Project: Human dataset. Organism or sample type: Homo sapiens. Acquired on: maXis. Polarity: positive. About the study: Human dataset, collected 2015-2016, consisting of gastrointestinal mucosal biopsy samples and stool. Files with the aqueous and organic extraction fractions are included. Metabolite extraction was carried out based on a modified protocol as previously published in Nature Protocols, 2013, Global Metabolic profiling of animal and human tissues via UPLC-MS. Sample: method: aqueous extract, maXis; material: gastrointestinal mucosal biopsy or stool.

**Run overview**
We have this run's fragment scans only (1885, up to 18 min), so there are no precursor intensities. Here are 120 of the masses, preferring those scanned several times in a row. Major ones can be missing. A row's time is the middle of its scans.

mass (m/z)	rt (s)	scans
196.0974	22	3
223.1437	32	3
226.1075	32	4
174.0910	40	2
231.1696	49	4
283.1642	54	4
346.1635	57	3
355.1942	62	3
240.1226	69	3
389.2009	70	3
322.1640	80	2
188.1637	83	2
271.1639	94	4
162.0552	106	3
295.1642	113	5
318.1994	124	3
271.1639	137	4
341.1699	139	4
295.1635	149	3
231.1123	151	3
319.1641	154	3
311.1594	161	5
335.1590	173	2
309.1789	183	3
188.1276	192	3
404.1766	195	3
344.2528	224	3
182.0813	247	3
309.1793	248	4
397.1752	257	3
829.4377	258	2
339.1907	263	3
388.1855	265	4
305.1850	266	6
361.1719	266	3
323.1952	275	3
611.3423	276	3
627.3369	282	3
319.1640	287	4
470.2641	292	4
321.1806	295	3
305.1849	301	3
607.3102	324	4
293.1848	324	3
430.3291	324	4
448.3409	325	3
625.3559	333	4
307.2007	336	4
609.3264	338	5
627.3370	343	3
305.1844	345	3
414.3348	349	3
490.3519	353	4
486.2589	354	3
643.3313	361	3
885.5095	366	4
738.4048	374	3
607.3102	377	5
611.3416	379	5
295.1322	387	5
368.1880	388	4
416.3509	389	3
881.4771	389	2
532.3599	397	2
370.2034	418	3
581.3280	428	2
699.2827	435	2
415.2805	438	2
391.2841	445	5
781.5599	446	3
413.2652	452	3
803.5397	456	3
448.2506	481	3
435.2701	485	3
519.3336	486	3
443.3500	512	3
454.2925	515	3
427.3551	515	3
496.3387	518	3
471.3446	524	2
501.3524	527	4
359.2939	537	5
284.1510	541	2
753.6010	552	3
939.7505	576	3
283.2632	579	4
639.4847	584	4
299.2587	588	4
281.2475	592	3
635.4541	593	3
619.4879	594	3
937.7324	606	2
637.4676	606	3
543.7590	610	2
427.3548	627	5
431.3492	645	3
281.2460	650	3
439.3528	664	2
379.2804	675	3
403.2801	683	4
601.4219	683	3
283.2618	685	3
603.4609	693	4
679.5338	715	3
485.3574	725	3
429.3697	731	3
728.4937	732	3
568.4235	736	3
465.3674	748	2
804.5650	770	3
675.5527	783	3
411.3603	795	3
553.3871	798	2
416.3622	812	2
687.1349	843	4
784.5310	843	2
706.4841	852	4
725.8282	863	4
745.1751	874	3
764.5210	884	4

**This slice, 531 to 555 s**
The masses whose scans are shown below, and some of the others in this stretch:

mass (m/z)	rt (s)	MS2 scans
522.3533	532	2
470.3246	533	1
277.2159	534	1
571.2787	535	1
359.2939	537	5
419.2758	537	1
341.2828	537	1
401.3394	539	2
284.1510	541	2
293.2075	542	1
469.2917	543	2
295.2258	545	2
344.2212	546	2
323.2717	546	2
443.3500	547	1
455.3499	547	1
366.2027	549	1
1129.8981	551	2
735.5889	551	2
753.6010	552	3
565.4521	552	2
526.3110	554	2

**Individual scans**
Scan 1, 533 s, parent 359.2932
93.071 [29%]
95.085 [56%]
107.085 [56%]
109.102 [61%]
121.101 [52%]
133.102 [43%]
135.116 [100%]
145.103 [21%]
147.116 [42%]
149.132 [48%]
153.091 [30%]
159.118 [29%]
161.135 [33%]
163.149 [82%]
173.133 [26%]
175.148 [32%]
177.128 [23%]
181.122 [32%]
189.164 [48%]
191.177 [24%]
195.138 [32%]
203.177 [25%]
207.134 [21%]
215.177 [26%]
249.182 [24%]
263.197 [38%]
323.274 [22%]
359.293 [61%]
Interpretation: Level 2: Lithocholic acid | C24H40O3 | [M+H-H2O]+ | CC(CCC(=O)O)C1CCC2C3CCC4CC(O)CCC4(C)C3CCC12C Regioisomers cannot be ruled out by MS2. Compound class: Lipids and lipid-like molecules > Steroids and steroid derivatives.
Assigned peaks: 359.293 precursor; 323.274 C24H35+ (2 H2O lost); 195.138 C12H19O2+; 189.164 C14H21+; 181.122 C11H17O2+; 177.128 C12H17O+; 175.148 C13H19+; 173.133 C13H17+; 163.149 C12H19+; 159.118 C12H15+; 153.091 C9H13O2+; 149.132 C11H17+; 147.116 C11H15+; 135.116 C10H15+; 133.102 C10H13+; 121.101 C9H13+; 109.102 C8H13+; 107.085 C8H11+; 95.085 C7H11+

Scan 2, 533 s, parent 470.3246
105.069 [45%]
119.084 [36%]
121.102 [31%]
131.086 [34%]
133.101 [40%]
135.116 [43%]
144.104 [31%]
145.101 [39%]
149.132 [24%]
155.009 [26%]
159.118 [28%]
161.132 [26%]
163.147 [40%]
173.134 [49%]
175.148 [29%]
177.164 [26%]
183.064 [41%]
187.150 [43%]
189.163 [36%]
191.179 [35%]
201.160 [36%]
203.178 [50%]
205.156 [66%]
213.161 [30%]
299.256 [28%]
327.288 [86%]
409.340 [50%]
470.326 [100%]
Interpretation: Low-mass fragments fit 149.132 C11H17+, 145.101 C11H13+, 133.101 C10H13+, 131.086 C10H11+, 121.102 C9H13+, 105.069 C8H9+.

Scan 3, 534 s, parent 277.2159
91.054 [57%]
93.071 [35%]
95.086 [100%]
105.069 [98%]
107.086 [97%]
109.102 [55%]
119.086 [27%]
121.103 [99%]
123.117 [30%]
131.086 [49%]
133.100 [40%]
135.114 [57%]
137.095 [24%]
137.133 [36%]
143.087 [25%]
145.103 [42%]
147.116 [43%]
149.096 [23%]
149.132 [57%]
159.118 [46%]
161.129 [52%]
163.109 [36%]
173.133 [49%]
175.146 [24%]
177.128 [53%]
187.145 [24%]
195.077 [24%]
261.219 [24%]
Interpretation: Ion formula C18H29O2+; adduct and structure open.
Assigned peaks: 177.128 C12H17O+; 173.133 C13H17+; 159.118 C12H15+; 149.132 C11H17+; 149.096 C10H13O+; 147.116 C11H15+; 137.133 C10H17+; 131.086 C10H11+; 123.117 C9H15+; 119.086 C9H11+; 109.102 C8H13+; 107.086 C8H11+; 105.069 C8H9+; 95.086 C7H11+; 93.071 C7H9+; 91.054 C7H7+

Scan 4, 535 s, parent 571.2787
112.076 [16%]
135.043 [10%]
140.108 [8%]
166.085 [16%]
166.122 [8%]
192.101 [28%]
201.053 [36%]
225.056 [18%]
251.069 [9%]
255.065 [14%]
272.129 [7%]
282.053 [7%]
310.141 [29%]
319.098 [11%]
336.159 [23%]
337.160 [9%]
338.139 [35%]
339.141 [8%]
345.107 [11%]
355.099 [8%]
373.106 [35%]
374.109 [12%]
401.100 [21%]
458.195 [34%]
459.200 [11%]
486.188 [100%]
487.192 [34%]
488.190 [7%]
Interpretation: [M+H]+ of C34H38N2O6; a weak lead is O=C(C1C=CC(c2ccc3c(c2)OCO3)C(C=Cc2ccc3c(c2)OCO3)C1C(=O)N1CCCCC1)N1CCCCC1 or something close to it. Class: Benzodioxoles.
Possible structures for C34H38N2O6 [M+H]+ (probability): 0.29 O=C(C1C=CC(c2ccc3c(c2)OCO3)C(C=Cc2ccc3c(c2)OCO3)C1C(=O)N1CCCCC1)N1CCCCC1; 0.13 O=C(C1C=CC(c2ccc3c(c2)OCO3)C(C(=O)N2CCCCC2)C1C=Cc1ccc2c(c1)OCO2)N1CCCCC1; 0.05 Pipercyclobutanamide A(rel), O=C(C=CC1C(C=Cc2ccc3c(c2)OCO3)C(C(=O)N2CCCCC2)C1c1ccc2c(c1)OCO2)N1CCCCC1; 0.05 O=C(C=CC1C(c2ccc3c(c2)OCO3)C=CC(C(=O)N2CCCCC2)C1c1ccc2c(c1)OCO2)N1CCCCC1; 0.03 O=C(C1C(C=Cc2ccc3c(c2)OCO3)C(C=Cc2ccc3c(c2)OCO3)C1C(=O)N1CCCCC1)N1CCCCC1; 0.45 something else
Assigned peaks: 486.188 C29H28NO6+ (C5H11N lost); 458.195 C28H28NO5+; 401.100 C24H17O6+; 373.106 C23H17O5+; 355.099 C23H15O4+; 345.107 C17H17N2O6+; 338.139 C20H20NO4+; 336.159 C21H22NO3+; 319.098 C20H15O4+; 310.141 C16H22O6+•; 272.129 C16H18NO3+; 255.065 C15H11O4+; 251.069 C16H11O3+; 192.101 C11H14NO2+; 166.122 C10H16NO+; 135.043 C8H7O2+; 112.076 C6H10NO+

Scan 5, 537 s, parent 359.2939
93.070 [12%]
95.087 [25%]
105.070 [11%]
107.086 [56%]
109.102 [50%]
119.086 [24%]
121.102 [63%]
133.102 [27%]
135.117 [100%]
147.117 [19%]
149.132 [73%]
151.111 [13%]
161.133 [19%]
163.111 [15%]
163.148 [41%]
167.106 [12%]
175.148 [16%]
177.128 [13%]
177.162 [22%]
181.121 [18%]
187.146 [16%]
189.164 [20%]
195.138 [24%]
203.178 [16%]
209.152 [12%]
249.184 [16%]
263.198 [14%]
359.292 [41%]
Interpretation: [M+H-H2O]+ of C24H40O3; a weak lead is Lithocholic acid, CC(CCC(=O)O)C1CCC2C3CCC4CC(O)CCC4(C)C3CCC12C or something close to it. Class: Steroids and steroid derivatives.
Possible structures for C24H40O3 [M+H-H2O]+ (probability): 0.48 Lithocholic acid, CC(CCC(=O)O)C1CCC2C3CCC4CC(O)CCC4(C)C3CCC12C; 0.04 CC(CCC(=O)O)C1CCC2C3CCC4CCCC(O)C4(C)C3CCC12C; 0.03 CC(CCC1CCC2C3CCC4CC(O)CCC4(C)C3CCC12C)C(=O)O; 0.45 something else
Assigned peaks: 359.292 precursor; 249.184 C16H25O2+; 209.152 C13H21O2+; 195.138 C12H19O2+; 189.164 C14H21+; 177.128 C12H17O+; 175.148 C13H19+; 167.106 C10H15O2+; 163.148 C12H19+; 161.133 C12H17+; 151.111 C10H15O+; 149.132 C11H17+; 147.117 C11H15+; 135.117 C10H15+; 133.102 C10H13+; 121.102 C9H13+; 119.086 C9H11+; 109.102 C8H13+; 107.086 C8H11+; 105.070 C8H9+; 93.070 C7H9+

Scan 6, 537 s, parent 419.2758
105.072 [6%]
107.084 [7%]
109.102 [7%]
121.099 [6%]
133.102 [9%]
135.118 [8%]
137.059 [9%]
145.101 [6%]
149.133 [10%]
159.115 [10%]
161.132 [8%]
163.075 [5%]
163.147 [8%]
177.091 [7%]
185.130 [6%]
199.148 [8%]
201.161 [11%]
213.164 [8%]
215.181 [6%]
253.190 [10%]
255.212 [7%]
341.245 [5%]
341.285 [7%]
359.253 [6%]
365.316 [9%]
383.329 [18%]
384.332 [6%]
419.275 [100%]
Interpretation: Ion C23H40NaO5+, likely [M+Na]+ of C23H40O5; structure open.
Assigned peaks: 419.275 precursor; 341.245 C21H34NaO2+ (C2H6O3 lost); 213.164 C16H21+; 199.148 C15H19+; 177.091 C11H13O2+; 163.075 C10H11O2+; 161.132 C12H17+; 149.133 C11H17+; 145.101 C11H13+; 137.059 C8H9O2+; 135.118 C10H15+; 133.102 C10H13+; 109.102 C8H13+

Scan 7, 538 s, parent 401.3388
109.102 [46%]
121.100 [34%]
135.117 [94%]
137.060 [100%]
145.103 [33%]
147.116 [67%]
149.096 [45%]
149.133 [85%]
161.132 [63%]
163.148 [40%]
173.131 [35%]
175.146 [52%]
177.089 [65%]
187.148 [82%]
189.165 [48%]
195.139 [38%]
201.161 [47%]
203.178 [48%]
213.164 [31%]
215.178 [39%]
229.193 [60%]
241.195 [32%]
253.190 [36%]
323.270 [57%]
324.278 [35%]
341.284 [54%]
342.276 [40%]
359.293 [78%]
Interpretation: Best ion formula, uncertain: C27H45O2+.
Possible structures (probability): 0.05 CC(C)OC(=O)CCC(C)C1CCC2C3CC=C4CCCCC4(C)C3CCC12C as [M+H]+; 0.05 CCCOC(=O)CCC(C)C1CCC2C3CCC4CC(O)CCC4(C)C3CCC12C as [M+H-H2O]+; 0.05 CC(C)OC(=O)CCC(C)C1CCC2C3CCC4CC(O)CCC4(C)C3CCC12C as [M+H-H2O]+; 0.85 something else
Assigned peaks: 359.293 C24H39O2+ (C3H6 lost); 341.284 C24H37O+ (C3H8O lost); 241.195 C18H25+; 215.178 C16H23+; 213.164 C16H21+; 195.139 C12H19O2+; 189.165 C14H21+; 187.148 C14H19+; 163.148 C12H19+; 161.132 C12H17+; 149.133 C11H17+; 149.096 C10H13O+; 147.116 C11H15+; 137.060 C8H9O2+; 135.117 C10H15+; 121.100 C9H13+

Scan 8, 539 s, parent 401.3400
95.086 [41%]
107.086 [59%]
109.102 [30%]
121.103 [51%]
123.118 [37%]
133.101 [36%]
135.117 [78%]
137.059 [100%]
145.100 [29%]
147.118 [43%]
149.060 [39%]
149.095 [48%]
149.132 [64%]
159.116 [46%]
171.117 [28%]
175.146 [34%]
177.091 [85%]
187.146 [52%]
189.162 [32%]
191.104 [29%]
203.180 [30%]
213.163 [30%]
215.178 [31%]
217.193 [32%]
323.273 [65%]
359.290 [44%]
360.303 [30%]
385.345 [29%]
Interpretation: Best ion formula, uncertain: C27H45O2+. This scan alone may not settle the call.

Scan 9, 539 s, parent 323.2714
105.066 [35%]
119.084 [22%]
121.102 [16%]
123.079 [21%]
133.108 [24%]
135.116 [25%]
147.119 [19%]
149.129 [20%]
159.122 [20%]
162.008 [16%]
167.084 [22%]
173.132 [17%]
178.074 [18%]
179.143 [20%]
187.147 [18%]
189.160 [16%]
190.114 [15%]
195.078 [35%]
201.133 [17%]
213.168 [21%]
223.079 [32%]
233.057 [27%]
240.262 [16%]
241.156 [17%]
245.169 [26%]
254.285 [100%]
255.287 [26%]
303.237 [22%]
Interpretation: Low-mass fragments fit 105.066 C3H9N2O2+.

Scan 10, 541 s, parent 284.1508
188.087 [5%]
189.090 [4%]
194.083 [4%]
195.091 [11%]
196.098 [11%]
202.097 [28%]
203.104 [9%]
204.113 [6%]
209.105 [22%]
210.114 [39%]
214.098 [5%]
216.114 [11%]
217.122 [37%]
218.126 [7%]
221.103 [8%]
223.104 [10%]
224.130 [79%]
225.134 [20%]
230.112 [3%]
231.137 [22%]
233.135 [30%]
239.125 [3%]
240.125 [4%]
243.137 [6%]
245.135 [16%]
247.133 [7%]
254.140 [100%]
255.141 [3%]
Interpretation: Neutral losses: CH2O to 254.140, C2H4O2 to 224.130.

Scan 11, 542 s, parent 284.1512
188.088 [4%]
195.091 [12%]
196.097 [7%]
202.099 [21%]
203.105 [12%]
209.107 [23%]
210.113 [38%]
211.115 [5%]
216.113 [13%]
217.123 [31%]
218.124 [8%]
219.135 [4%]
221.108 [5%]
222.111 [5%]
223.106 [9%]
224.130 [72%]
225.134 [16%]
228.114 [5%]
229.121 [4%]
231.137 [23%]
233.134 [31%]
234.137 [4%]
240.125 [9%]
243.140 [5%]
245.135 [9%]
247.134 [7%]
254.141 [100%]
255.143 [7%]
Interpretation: Neutral losses: CH2O to 254.141, C2H4O2 to 224.130.

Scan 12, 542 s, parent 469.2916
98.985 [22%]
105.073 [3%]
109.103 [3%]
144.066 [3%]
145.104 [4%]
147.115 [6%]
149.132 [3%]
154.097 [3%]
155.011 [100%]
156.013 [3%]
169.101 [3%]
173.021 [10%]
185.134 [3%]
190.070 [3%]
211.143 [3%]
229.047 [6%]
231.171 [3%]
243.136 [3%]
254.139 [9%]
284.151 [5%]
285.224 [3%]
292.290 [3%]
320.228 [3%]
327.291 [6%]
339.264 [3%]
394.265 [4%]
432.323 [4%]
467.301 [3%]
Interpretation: A weak lead: LPG O-16:1, C22H45O8P, [M+H]+.
Assigned peaks: 327.291 C20H39O3+; 229.047 C6H14O7P+; 173.021 C3H10O6P+; 155.011 C3H8O5P+; 98.985 H4O4P+

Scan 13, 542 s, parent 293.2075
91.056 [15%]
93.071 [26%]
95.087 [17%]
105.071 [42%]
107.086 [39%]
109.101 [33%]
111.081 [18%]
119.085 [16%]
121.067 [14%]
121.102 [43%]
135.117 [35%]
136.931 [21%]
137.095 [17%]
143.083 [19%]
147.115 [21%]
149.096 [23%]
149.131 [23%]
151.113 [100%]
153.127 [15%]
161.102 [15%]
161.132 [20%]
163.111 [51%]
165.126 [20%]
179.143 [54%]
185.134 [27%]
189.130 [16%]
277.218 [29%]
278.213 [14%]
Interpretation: Low-mass fragments fit 109.101 C8H13+, 93.071 C7H9+.

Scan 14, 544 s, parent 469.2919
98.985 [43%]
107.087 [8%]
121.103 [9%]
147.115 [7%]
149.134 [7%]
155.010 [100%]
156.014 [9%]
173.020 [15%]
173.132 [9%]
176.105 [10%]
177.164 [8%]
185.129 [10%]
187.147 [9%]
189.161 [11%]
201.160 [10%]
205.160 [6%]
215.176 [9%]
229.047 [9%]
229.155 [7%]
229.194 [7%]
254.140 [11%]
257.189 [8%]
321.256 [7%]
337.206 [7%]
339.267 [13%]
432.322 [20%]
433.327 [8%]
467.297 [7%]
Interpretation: A weak lead: LPG O-16:1, C22H45O8P, [M+H]+. This scan alone may not settle the call.
Assigned peaks: 339.267 C17H40O4P+; 321.256 C17H38O3P+; 257.189 C18H25O+; 229.194 C17H25+; 229.047 C6H14O7P+; 205.160 C14H21O+; 187.147 C14H19+; 177.164 C13H21+; 173.132 C13H17+; 173.020 C3H10O6P+; 155.010 C3H8O5P+; 98.985 H4O4P+

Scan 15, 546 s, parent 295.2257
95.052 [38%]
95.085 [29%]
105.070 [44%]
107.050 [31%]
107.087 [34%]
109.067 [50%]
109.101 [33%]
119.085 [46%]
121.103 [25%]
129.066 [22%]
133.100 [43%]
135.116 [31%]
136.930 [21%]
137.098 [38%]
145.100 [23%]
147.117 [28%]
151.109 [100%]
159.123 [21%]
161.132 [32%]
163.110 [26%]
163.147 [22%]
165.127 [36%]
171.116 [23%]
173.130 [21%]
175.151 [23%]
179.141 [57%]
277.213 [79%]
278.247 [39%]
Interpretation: Ion formula C18H31O3+; adduct and structure open. Some main peaks are unassigned, so the spectrum may be mixed.

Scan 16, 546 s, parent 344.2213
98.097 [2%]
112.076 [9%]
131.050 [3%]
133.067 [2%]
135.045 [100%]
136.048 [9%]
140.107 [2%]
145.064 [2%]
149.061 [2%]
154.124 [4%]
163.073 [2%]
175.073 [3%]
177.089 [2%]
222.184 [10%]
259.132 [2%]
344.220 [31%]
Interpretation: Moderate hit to Piperolein B, O=C(CCCCCCC=Cc1ccc2c(c1)OCO2)N1CCCCC1; C21H29NO3 as [M+H]+. The formula is firmer than the structure. Compound class: Organoheterocyclic compounds > Benzodioxoles.
Assigned peaks: 344.220 precursor; 222.184 C14H24NO+; 154.124 C9H16NO+; 145.064 C10H9O+; 140.107 C8H14NO+; 135.045 C8H7O2+; 131.050 C9H7O+; 112.076 C6H10NO+; 98.097 C6H12N+

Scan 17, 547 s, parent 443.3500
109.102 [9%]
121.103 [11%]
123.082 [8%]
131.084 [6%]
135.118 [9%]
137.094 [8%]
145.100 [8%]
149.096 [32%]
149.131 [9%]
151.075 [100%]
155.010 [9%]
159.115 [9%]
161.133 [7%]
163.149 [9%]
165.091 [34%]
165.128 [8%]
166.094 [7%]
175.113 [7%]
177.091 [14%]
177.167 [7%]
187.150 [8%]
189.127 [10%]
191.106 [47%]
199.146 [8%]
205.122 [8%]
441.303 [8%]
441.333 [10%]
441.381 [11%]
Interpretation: Ion formula C29H47O3+; adduct and structure open. Class: Prenol lipids.
Assigned peaks: 205.122 C13H17O2+; 191.106 C12H15O2+; 189.127 C13H17O+; 177.091 C11H13O2+; 175.113 C12H15O+; 165.128 C11H17O+; 165.091 C10H13O2+; 163.149 C12H19+; 161.133 C12H17+; 151.075 C9H11O2+; 149.096 C10H13O+; 135.118 C10H15+; 123.082 C8H11O+; 109.102 C8H13+

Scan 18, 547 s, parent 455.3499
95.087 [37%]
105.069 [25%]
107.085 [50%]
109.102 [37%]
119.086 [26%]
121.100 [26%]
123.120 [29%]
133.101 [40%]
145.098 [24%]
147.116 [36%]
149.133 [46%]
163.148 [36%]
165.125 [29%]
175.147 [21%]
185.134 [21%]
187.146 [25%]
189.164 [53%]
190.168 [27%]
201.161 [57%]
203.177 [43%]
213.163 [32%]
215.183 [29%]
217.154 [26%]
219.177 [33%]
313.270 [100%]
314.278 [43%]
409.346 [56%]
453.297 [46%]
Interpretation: Ion formula C30H47O3+; adduct and structure open. Some main peaks are unassigned, so the spectrum may be mixed.

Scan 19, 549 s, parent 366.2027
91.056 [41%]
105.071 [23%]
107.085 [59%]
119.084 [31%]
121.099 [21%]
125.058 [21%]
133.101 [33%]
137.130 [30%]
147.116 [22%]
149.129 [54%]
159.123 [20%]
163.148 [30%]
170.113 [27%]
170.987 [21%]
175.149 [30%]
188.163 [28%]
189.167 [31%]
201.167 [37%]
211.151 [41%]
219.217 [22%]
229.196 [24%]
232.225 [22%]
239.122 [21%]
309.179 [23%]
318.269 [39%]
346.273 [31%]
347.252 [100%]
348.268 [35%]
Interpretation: Comes out with scan 16, and together they fit one molecule, C21H29NO3, as [M+H]+ there and [M+Na]+ here. The ion is then C21H29NNaO3+.

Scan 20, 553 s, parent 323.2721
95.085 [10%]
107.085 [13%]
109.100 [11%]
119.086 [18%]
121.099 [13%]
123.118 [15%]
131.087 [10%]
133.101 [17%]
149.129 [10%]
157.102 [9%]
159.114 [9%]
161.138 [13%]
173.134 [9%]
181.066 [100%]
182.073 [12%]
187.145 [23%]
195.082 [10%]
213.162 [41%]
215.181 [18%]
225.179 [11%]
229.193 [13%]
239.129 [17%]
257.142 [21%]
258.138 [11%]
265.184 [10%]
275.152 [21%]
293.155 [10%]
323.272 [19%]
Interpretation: Best ion formula, uncertain: C24H35+. This scan alone may not settle the call. Some main peaks are unassigned, so the spectrum may be mixed.

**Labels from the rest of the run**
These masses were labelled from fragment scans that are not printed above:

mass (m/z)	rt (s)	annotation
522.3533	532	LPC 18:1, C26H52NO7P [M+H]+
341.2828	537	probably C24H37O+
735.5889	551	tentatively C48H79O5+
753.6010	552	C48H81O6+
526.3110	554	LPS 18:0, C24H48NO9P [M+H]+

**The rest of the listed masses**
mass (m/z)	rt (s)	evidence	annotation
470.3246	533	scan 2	not assigned
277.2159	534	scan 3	C18H29O2+
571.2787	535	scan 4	tentatively O=C(C1C=CC(c2ccc3c(c2)OCO3)C(C=Cc2ccc3c(c2)OCO3)C1C(=O)N1CCCCC1)N1CCCCC1 or an isomer, C34H38N2O6 [M+H]+
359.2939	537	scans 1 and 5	putatively Lithocholic acid, C24H40O3 [M+H-H2O]+
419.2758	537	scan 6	probably C23H40O5 [M+Na]+
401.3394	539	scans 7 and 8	tentatively C27H45O2+
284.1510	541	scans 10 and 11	not assigned
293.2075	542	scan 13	not assigned
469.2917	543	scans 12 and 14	tentatively LPG O-16:1, C22H45O8P [M+H]+
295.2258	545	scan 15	probably C18H31O3+ (the spectrum may be mixed)
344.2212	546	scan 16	tentatively Piperolein B or an isomer, C21H29NO3 [M+H]+
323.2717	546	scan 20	tentatively C24H35+ (the spectrum may be mixed)
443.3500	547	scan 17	C29H47O3+
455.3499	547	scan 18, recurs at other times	probably C30H47O3+ (the spectrum may be mixed) (perhaps background, or a peak's tail)
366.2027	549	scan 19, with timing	probably [M+Na]+ of the molecule that gives 344.2212 (tentatively Piperolein B or an isomer)
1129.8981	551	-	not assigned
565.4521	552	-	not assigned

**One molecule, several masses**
- At 546 s, 2 masses probably come from one molecule, tentatively Piperolein B or an isomer (C21H29NO3): 344.2212 [M+H]+ and 366.2027 [M+Na]+.